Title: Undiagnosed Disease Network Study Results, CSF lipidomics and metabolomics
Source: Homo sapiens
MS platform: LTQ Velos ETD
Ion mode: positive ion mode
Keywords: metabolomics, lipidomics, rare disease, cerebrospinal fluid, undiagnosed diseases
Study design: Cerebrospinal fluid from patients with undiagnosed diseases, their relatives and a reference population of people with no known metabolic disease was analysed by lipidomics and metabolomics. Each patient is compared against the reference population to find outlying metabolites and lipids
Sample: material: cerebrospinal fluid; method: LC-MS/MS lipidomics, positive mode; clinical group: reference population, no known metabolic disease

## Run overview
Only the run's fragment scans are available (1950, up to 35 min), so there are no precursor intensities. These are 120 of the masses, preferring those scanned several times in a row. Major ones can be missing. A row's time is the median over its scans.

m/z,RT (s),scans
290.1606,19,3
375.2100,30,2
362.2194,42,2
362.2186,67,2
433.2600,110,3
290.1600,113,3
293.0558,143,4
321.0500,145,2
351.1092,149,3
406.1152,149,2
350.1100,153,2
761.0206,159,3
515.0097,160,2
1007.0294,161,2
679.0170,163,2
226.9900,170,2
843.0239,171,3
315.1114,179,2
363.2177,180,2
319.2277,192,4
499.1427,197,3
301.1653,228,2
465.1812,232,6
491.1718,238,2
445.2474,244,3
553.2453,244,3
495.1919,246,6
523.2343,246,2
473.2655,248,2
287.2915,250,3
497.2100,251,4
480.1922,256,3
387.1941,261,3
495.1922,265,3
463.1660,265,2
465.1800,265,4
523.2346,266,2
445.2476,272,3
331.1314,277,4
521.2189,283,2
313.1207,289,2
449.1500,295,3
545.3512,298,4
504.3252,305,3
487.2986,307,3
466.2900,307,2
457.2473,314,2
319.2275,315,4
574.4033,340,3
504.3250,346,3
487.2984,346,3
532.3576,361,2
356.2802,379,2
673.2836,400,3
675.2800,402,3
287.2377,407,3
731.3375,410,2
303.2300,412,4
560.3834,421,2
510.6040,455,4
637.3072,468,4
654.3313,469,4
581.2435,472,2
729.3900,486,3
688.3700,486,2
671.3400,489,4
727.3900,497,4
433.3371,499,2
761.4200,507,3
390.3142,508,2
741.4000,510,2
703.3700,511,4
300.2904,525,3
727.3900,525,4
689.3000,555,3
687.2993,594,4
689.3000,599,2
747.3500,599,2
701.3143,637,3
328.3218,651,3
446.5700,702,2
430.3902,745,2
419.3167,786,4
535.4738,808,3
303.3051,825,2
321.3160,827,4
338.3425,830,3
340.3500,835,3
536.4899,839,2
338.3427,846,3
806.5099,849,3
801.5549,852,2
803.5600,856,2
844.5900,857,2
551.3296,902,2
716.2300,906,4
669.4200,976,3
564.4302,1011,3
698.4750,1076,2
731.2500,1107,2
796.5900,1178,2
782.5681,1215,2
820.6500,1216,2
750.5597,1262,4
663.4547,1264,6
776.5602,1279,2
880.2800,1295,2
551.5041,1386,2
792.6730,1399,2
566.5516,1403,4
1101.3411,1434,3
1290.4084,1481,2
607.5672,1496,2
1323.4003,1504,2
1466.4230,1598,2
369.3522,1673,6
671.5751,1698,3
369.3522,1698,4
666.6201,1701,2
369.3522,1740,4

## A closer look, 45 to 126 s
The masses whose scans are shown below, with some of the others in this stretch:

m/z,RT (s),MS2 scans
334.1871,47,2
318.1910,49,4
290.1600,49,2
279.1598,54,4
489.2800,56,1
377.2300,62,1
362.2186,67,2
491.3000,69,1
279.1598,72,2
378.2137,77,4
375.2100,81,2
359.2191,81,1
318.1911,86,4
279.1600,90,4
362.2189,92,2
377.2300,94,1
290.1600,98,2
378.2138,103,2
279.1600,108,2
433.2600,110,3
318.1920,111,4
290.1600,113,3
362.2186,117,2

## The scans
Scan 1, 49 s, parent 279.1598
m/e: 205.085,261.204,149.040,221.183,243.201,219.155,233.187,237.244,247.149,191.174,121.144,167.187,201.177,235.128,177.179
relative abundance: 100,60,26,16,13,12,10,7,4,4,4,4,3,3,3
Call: Likely formula C16H22O4 ([M+H]+, ion C16H23O4+). This scan alone may not settle the call. Confidence 0.90.
Peak assignments:
- 205.085: C12H13O3+
Candidates for C16H22O4 [M+H]+, with the chance of each:
- Dibutyl phthalate, CCCCOC(=O)c1ccccc1C(=O)OCCCC: 0.12
- other: 0.88

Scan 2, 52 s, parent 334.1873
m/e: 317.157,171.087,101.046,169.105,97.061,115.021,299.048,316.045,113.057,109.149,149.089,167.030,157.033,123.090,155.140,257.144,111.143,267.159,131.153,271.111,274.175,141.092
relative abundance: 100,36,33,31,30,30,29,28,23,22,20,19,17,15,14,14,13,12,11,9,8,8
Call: Small ions: 171.087 C6H11N4O2+, 141.092 C8H13O2+. No confident formula. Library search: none.

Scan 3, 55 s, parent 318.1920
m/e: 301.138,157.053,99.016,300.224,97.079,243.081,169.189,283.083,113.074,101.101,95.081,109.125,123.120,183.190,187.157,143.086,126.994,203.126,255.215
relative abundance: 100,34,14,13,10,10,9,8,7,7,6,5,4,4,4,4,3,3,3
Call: Ion formula C15H28NO6+; adduct and structure open. This scan alone may not settle the call. Much of the strong signal is not assigned to this ion.

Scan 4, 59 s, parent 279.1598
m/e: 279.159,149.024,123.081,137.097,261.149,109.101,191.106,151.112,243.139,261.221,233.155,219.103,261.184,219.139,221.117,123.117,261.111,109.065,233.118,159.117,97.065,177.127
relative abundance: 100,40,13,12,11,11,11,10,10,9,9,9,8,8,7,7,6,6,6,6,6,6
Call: Likely formula C16H22O4 ([M+H]+, ion C16H23O4+). Confidence 0.86.
Peak assignments:
- 97.065: C6H9O+
- 109.065: C7H9O+
- 109.101: C8H13+
- 123.081: C8H11O+
- 123.117: C9H15+
- 137.097: C9H13O+
- 149.024: C8H5O3+
- 151.112: C10H15O+
- 159.117: C12H15+
- 177.127: C12H17O+
- 191.106: C12H15O2+
- 219.103: C13H15O3+
- 219.139: C14H19O2+
- 221.117: C13H17O3+
- 233.118: C14H17O3+
- 233.155: C15H21O2+
- 243.139: C16H19O2+
- 261.149: C16H21O3+
- 279.159: C16H23O4+ (precursor)
Candidates for C16H22O4 [M+H]+, with the chance of each:
- Dibutyl phthalate, CCCCOC(=O)c1ccccc1C(=O)OCCCC: 0.17
- Octyl hydrogen phthalate, CCCCCCCCOC(=O)c1ccccc1C(=O)O: 0.03
- other: 0.80

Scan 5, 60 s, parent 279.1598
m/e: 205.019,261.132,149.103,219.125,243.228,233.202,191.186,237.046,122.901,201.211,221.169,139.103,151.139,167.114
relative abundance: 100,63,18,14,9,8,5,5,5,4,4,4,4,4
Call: Ion formula C16H23O4+; adduct and structure open. This scan alone may not settle the call. Much of the strong signal is not assigned to this ion.

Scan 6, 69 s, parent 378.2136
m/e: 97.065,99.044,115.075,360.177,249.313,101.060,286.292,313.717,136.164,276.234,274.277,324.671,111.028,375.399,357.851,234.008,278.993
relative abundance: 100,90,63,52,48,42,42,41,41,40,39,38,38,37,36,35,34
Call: Tentative composition C17H32NO8+. This scan alone may not settle the call.

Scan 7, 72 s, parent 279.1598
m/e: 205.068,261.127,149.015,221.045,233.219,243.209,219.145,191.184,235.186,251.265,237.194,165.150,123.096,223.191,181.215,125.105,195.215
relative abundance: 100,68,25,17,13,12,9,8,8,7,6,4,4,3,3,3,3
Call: Ion formula C16H23O4+; adduct and structure open. This scan alone may not settle the call. Much of the strong signal is not assigned to this ion.

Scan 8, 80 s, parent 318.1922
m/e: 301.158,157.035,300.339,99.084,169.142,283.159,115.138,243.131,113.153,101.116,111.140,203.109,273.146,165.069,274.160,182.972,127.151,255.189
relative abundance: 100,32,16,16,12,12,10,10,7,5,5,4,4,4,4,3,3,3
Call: Ion formula C15H28NO6+; adduct and structure open. This scan alone may not settle the call. Much of the strong signal is not assigned to this ion.

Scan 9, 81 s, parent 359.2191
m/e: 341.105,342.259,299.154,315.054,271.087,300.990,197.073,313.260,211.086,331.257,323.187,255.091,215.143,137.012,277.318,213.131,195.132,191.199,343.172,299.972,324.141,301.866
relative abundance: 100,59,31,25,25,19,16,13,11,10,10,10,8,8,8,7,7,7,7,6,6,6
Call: Tentative composition C17H31N2O6+. This ion alone may not settle the call. Much of the strong signal is not assigned to this ion.

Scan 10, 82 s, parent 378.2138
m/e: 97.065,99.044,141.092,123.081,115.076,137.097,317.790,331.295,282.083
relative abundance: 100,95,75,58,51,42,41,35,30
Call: Tentative composition C17H32NO8+. This scan alone may not settle the call. Confidence 0.68.
Peak assignments:
- 97.065: C6H9O+
- 99.044: C5H7O2+
- 115.076: C6H11O2+
- 123.081: C8H11O+
- 137.097: C9H13O+
- 141.092: C8H13O2+

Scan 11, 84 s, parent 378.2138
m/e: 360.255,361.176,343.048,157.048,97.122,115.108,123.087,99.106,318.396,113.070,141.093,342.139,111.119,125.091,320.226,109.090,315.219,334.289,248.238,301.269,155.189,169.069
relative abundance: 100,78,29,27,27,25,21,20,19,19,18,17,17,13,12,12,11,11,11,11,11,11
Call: Tentative composition C17H32NO8+. This scan alone may not settle the call. Much of the strong signal is not assigned to this ion.

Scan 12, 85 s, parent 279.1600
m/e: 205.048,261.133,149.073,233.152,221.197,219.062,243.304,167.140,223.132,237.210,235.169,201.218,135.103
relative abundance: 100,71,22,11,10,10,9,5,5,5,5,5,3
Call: Ion formula C16H23O4+; adduct and structure open. This scan alone may not settle the call. Much of the strong signal is not assigned to this ion.

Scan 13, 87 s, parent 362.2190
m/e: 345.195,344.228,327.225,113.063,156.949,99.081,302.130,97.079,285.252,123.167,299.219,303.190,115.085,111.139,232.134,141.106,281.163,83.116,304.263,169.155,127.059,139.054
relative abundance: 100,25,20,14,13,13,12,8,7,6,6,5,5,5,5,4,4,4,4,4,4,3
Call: Tentative composition C18H28N5O3+. Confidence 0.68.
Peak assignments:
- 99.081: C6H11O+
- 232.134: C14H18NO2+
- 345.195: C18H25N4O3+

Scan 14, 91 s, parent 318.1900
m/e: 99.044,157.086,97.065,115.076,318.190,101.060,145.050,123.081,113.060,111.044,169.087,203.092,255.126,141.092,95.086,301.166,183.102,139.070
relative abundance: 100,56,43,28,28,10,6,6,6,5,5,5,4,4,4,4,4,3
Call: Likely formula C15H24O6 ([M+NH4]+, ion C15H28NO6+). Confidence 0.93.
Peak assignments:
- 97.065: C6H9O+
- 99.044: C5H7O2+
- 101.060: C5H9O2+
- 111.044: C6H7O2+
- 113.060: C6H9O2+
- 115.076: C6H11O2+
- 123.081: C8H11O+
- 141.092: C8H13O2+
- 145.050: C6H9O4+
- 157.086: C8H13O3+
- 169.087: C9H13O3+
- 203.092: C9H15O5+
- 318.190: C15H28NO6+ (precursor)

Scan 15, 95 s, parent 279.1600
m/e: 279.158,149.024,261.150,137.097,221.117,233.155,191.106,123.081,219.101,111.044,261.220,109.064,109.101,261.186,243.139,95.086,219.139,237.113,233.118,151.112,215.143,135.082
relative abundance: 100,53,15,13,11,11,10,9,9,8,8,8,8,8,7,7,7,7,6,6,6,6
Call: Likely formula C16H22O4 ([M+H]+, ion C16H23O4+). Confidence 0.89.
Peak assignments:
- 95.086: C7H11+
- 109.064: C7H9O+
- 109.101: C8H13+
- 111.044: C6H7O2+
- 123.081: C8H11O+
- 135.082: C9H11O+
- 137.097: C9H13O+
- 149.024: C8H5O3+
- 151.112: C10H15O+
- 191.106: C12H15O2+
- 215.143: C15H19O+
- 219.101: C13H15O3+
- 219.139: C14H19O2+
- 221.117: C13H17O3+
- 233.118: C14H17O3+
- 233.155: C15H21O2+
- 237.113: C13H17O4+
- 243.139: C16H19O2+
- 261.150: C16H21O3+
- 279.158: C16H23O4+ (precursor)
Candidates for C16H22O4 [M+H]+, with the chance of each:
- Dibutyl phthalate, CCCCOC(=O)c1ccccc1C(=O)OCCCC: 0.16
- Octyl hydrogen phthalate, CCCCCCCCOC(=O)c1ccccc1C(=O)O: 0.03
- other: 0.81

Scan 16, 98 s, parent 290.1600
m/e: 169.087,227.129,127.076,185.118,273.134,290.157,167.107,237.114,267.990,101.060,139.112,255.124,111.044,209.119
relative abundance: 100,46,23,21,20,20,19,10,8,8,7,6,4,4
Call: Ion formula C13H24NO6+; adduct and structure open. Confidence 0.99.
Peak assignments:
- 101.060: C5H9O2+
- 111.044: C6H7O2+
- 127.076: C7H11O2+
- 139.112: C9H15O+
- 167.107: C10H15O2+
- 169.087: C9H13O3+
- 185.118: C10H17O3+
- 227.129: C12H19O4+
- 237.114: C13H17O4+
- 255.124: C13H19O5+
- 273.134: C13H21O6+

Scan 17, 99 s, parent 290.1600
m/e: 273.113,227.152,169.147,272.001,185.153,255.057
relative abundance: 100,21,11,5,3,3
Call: Ion formula C13H24NO6+; adduct and structure open. This scan alone may not settle the call. Much of the strong signal is not assigned to this ion.

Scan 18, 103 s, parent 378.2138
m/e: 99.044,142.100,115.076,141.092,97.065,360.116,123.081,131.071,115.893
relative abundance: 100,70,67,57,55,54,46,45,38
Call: Tentative composition C18H28N5O4+. This scan alone may not settle the call. Confidence 0.75.
Peak assignments:
- 97.065: C6H9O+
- 99.044: C5H7O2+
- 115.076: C6H11O2+
- 123.081: C8H11O+
- 131.071: C6H11O3+
- 141.092: C8H13O2+

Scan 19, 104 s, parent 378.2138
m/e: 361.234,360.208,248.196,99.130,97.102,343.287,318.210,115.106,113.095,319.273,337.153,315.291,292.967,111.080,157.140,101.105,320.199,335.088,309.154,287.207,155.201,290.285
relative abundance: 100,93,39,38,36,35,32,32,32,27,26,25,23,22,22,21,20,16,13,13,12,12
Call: Tentative composition C18H28N5O4+. This scan alone may not settle the call.

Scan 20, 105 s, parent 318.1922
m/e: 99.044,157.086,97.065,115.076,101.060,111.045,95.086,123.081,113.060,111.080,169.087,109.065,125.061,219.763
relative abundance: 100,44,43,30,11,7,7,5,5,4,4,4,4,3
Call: Likely formula C15H24O6 ([M+NH4]+, ion C15H28NO6+). This scan alone may not settle the call. Confidence 0.82.
Peak assignments:
- 95.086: C7H11+
- 97.065: C6H9O+
- 99.044: C5H7O2+
- 101.060: C5H9O2+
- 111.045: C6H7O2+
- 111.080: C7H11O+
- 113.060: C6H9O2+
- 115.076: C6H11O2+
- 123.081: C8H11O+
- 157.086: C8H13O3+
- 169.087: C9H13O3+

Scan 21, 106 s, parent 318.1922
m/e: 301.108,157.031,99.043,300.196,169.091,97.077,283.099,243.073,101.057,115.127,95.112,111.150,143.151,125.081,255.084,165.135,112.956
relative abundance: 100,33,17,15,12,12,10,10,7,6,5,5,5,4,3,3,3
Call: Ion formula C15H28NO6+; adduct and structure open. This scan alone may not settle the call. Much of the strong signal is not assigned to this ion.

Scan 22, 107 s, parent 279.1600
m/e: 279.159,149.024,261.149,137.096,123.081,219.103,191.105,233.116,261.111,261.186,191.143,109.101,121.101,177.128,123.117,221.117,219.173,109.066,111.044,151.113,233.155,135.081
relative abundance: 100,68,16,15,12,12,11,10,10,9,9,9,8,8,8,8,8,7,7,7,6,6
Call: Likely formula C16H22O4 ([M+H]+, ion C16H23O4+). Confidence 0.99.
Peak assignments:
- 109.066: C7H9O+
- 109.101: C8H13+
- 111.044: C6H7O2+
- 121.101: C9H13+
- 123.081: C8H11O+
- 123.117: C9H15+
- 135.081: C9H11O+
- 137.096: C9H13O+
- 149.024: C8H5O3+
- 151.113: C10H15O+
- 177.128: C12H17O+
- 191.143: C13H19O+
- 219.103: C13H15O3+
- 221.117: C13H17O3+
- 233.116: C14H17O3+
- 233.155: C15H21O2+
- 261.149: C16H21O3+
- 279.159: C16H23O4+ (precursor)
Candidates for C16H22O4 [M+H]+, with the chance of each:
- Dibutyl phthalate, CCCCOC(=O)c1ccccc1C(=O)OCCCC: 0.17
- Diisobutyl phthalate, CC(C)COC(=O)c1ccccc1C(=O)OCC(C)C: 0.03
- other: 0.80

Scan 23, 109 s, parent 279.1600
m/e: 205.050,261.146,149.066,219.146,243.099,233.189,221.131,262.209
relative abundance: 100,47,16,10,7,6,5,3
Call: Tentative composition C16H23O4+. Much of the strong signal is not assigned to this ion.

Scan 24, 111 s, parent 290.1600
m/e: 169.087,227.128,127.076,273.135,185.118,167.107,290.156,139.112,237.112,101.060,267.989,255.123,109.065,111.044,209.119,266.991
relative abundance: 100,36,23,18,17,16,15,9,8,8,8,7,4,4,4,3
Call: Ion formula C13H24NO6+; adduct and structure open. Confidence 0.99.
Peak assignments:
- 101.060: C5H9O2+
- 109.065: C7H9O+
- 111.044: C6H7O2+
- 127.076: C7H11O2+
- 139.112: C9H15O+
- 167.107: C10H15O2+
- 169.087: C9H13O3+
- 185.118: C10H17O3+
- 209.119: C12H17O3+
- 227.128: C12H19O4+
- 237.112: C13H17O4+
- 255.123: C13H19O5+
- 273.135: C13H21O6+

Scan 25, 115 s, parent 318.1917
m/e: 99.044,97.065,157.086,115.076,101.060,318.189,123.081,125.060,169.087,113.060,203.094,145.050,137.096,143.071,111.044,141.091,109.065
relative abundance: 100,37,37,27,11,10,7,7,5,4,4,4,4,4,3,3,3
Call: Likely formula C15H24O6 ([M+NH4]+, ion C15H28NO6+). Confidence 0.93.
Peak assignments:
- 97.065: C6H9O+
- 99.044: C5H7O2+
- 101.060: C5H9O2+
- 113.060: C6H9O2+
- 115.076: C6H11O2+
- 123.081: C8H11O+
- 125.060: C7H9O2+
- 157.086: C8H13O3+
- 169.087: C9H13O3+
- 318.189: C15H28NO6+ (precursor)

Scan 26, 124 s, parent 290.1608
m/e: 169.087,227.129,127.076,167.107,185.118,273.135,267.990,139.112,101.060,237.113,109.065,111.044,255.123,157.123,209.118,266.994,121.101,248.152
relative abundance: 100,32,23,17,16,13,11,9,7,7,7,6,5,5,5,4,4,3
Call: Likely formula C13H20O6 ([M+NH4]+, ion C13H24NO6+). Confidence 0.91.
Peak assignments:
- 101.060: C5H9O2+
- 109.065: C7H9O+
- 111.044: C6H7O2+
- 127.076: C7H11O2+
- 139.112: C9H15O+
- 157.123: C9H17O2+
- 167.107: C10H15O2+
- 169.087: C9H13O3+
- 185.118: C10H17O3+
- 209.118: C12H17O3+
- 227.129: C12H19O4+
- 237.113: C13H17O4+
- 255.123: C13H19O5+
- 273.135: C13H21O6+
Candidates for C13H20O6 [M+NH4]+, with the chance of each:
- 6,8-dioxotridecanedioic acid, O=C(O)CCCCC(=O)CC(=O)CCCCC(=O)O: 0.05
- CCC1CC(=O)OC(C)CC(=O)OC(C)CC(=O)O1: 0.03
- CC(C)(CC(=O)CC(=O)CC(C)(C)C(=O)O)C(=O)O (in silico): 0.03
- other: 0.89

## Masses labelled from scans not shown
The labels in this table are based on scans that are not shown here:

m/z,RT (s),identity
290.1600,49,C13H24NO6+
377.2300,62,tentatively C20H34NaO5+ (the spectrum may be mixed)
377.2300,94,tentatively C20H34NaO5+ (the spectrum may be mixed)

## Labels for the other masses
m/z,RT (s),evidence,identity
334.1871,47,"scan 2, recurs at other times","unlabelled (perhaps background, or a peak's tail)"
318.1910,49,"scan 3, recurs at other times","probably C15H28NO6+ (the spectrum may be mixed) (perhaps background, or a peak's tail)"
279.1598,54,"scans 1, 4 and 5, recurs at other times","probably C16H22O4 [M+H]+ (perhaps background, or a peak's tail)"
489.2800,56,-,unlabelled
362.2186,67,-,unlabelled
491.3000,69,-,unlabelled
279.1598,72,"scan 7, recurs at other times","probably C16H23O4+ (the spectrum may be mixed) (perhaps background, or a peak's tail)"
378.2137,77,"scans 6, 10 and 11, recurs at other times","tentatively C17H32NO8+ (perhaps background, or a peak's tail)"
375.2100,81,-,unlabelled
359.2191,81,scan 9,tentatively C17H31N2O6+ (the spectrum may be mixed)
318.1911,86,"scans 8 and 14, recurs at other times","probably C15H24O6 [M+NH4]+ (perhaps background, or a peak's tail)"
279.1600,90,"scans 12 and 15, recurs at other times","probably C16H22O4 [M+H]+ (perhaps background, or a peak's tail)"
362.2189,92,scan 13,tentatively C18H28N5O3+
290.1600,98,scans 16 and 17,C13H24NO6+
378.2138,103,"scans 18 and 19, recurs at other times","tentatively C18H28N5O4+ (perhaps background, or a peak's tail)"
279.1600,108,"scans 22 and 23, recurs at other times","probably C16H22O4 [M+H]+ (perhaps background, or a peak's tail)"
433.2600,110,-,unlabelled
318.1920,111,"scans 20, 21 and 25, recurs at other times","probably C15H24O6 [M+NH4]+ (perhaps background, or a peak's tail)"
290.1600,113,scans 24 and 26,probably C13H20O6 [M+NH4]+
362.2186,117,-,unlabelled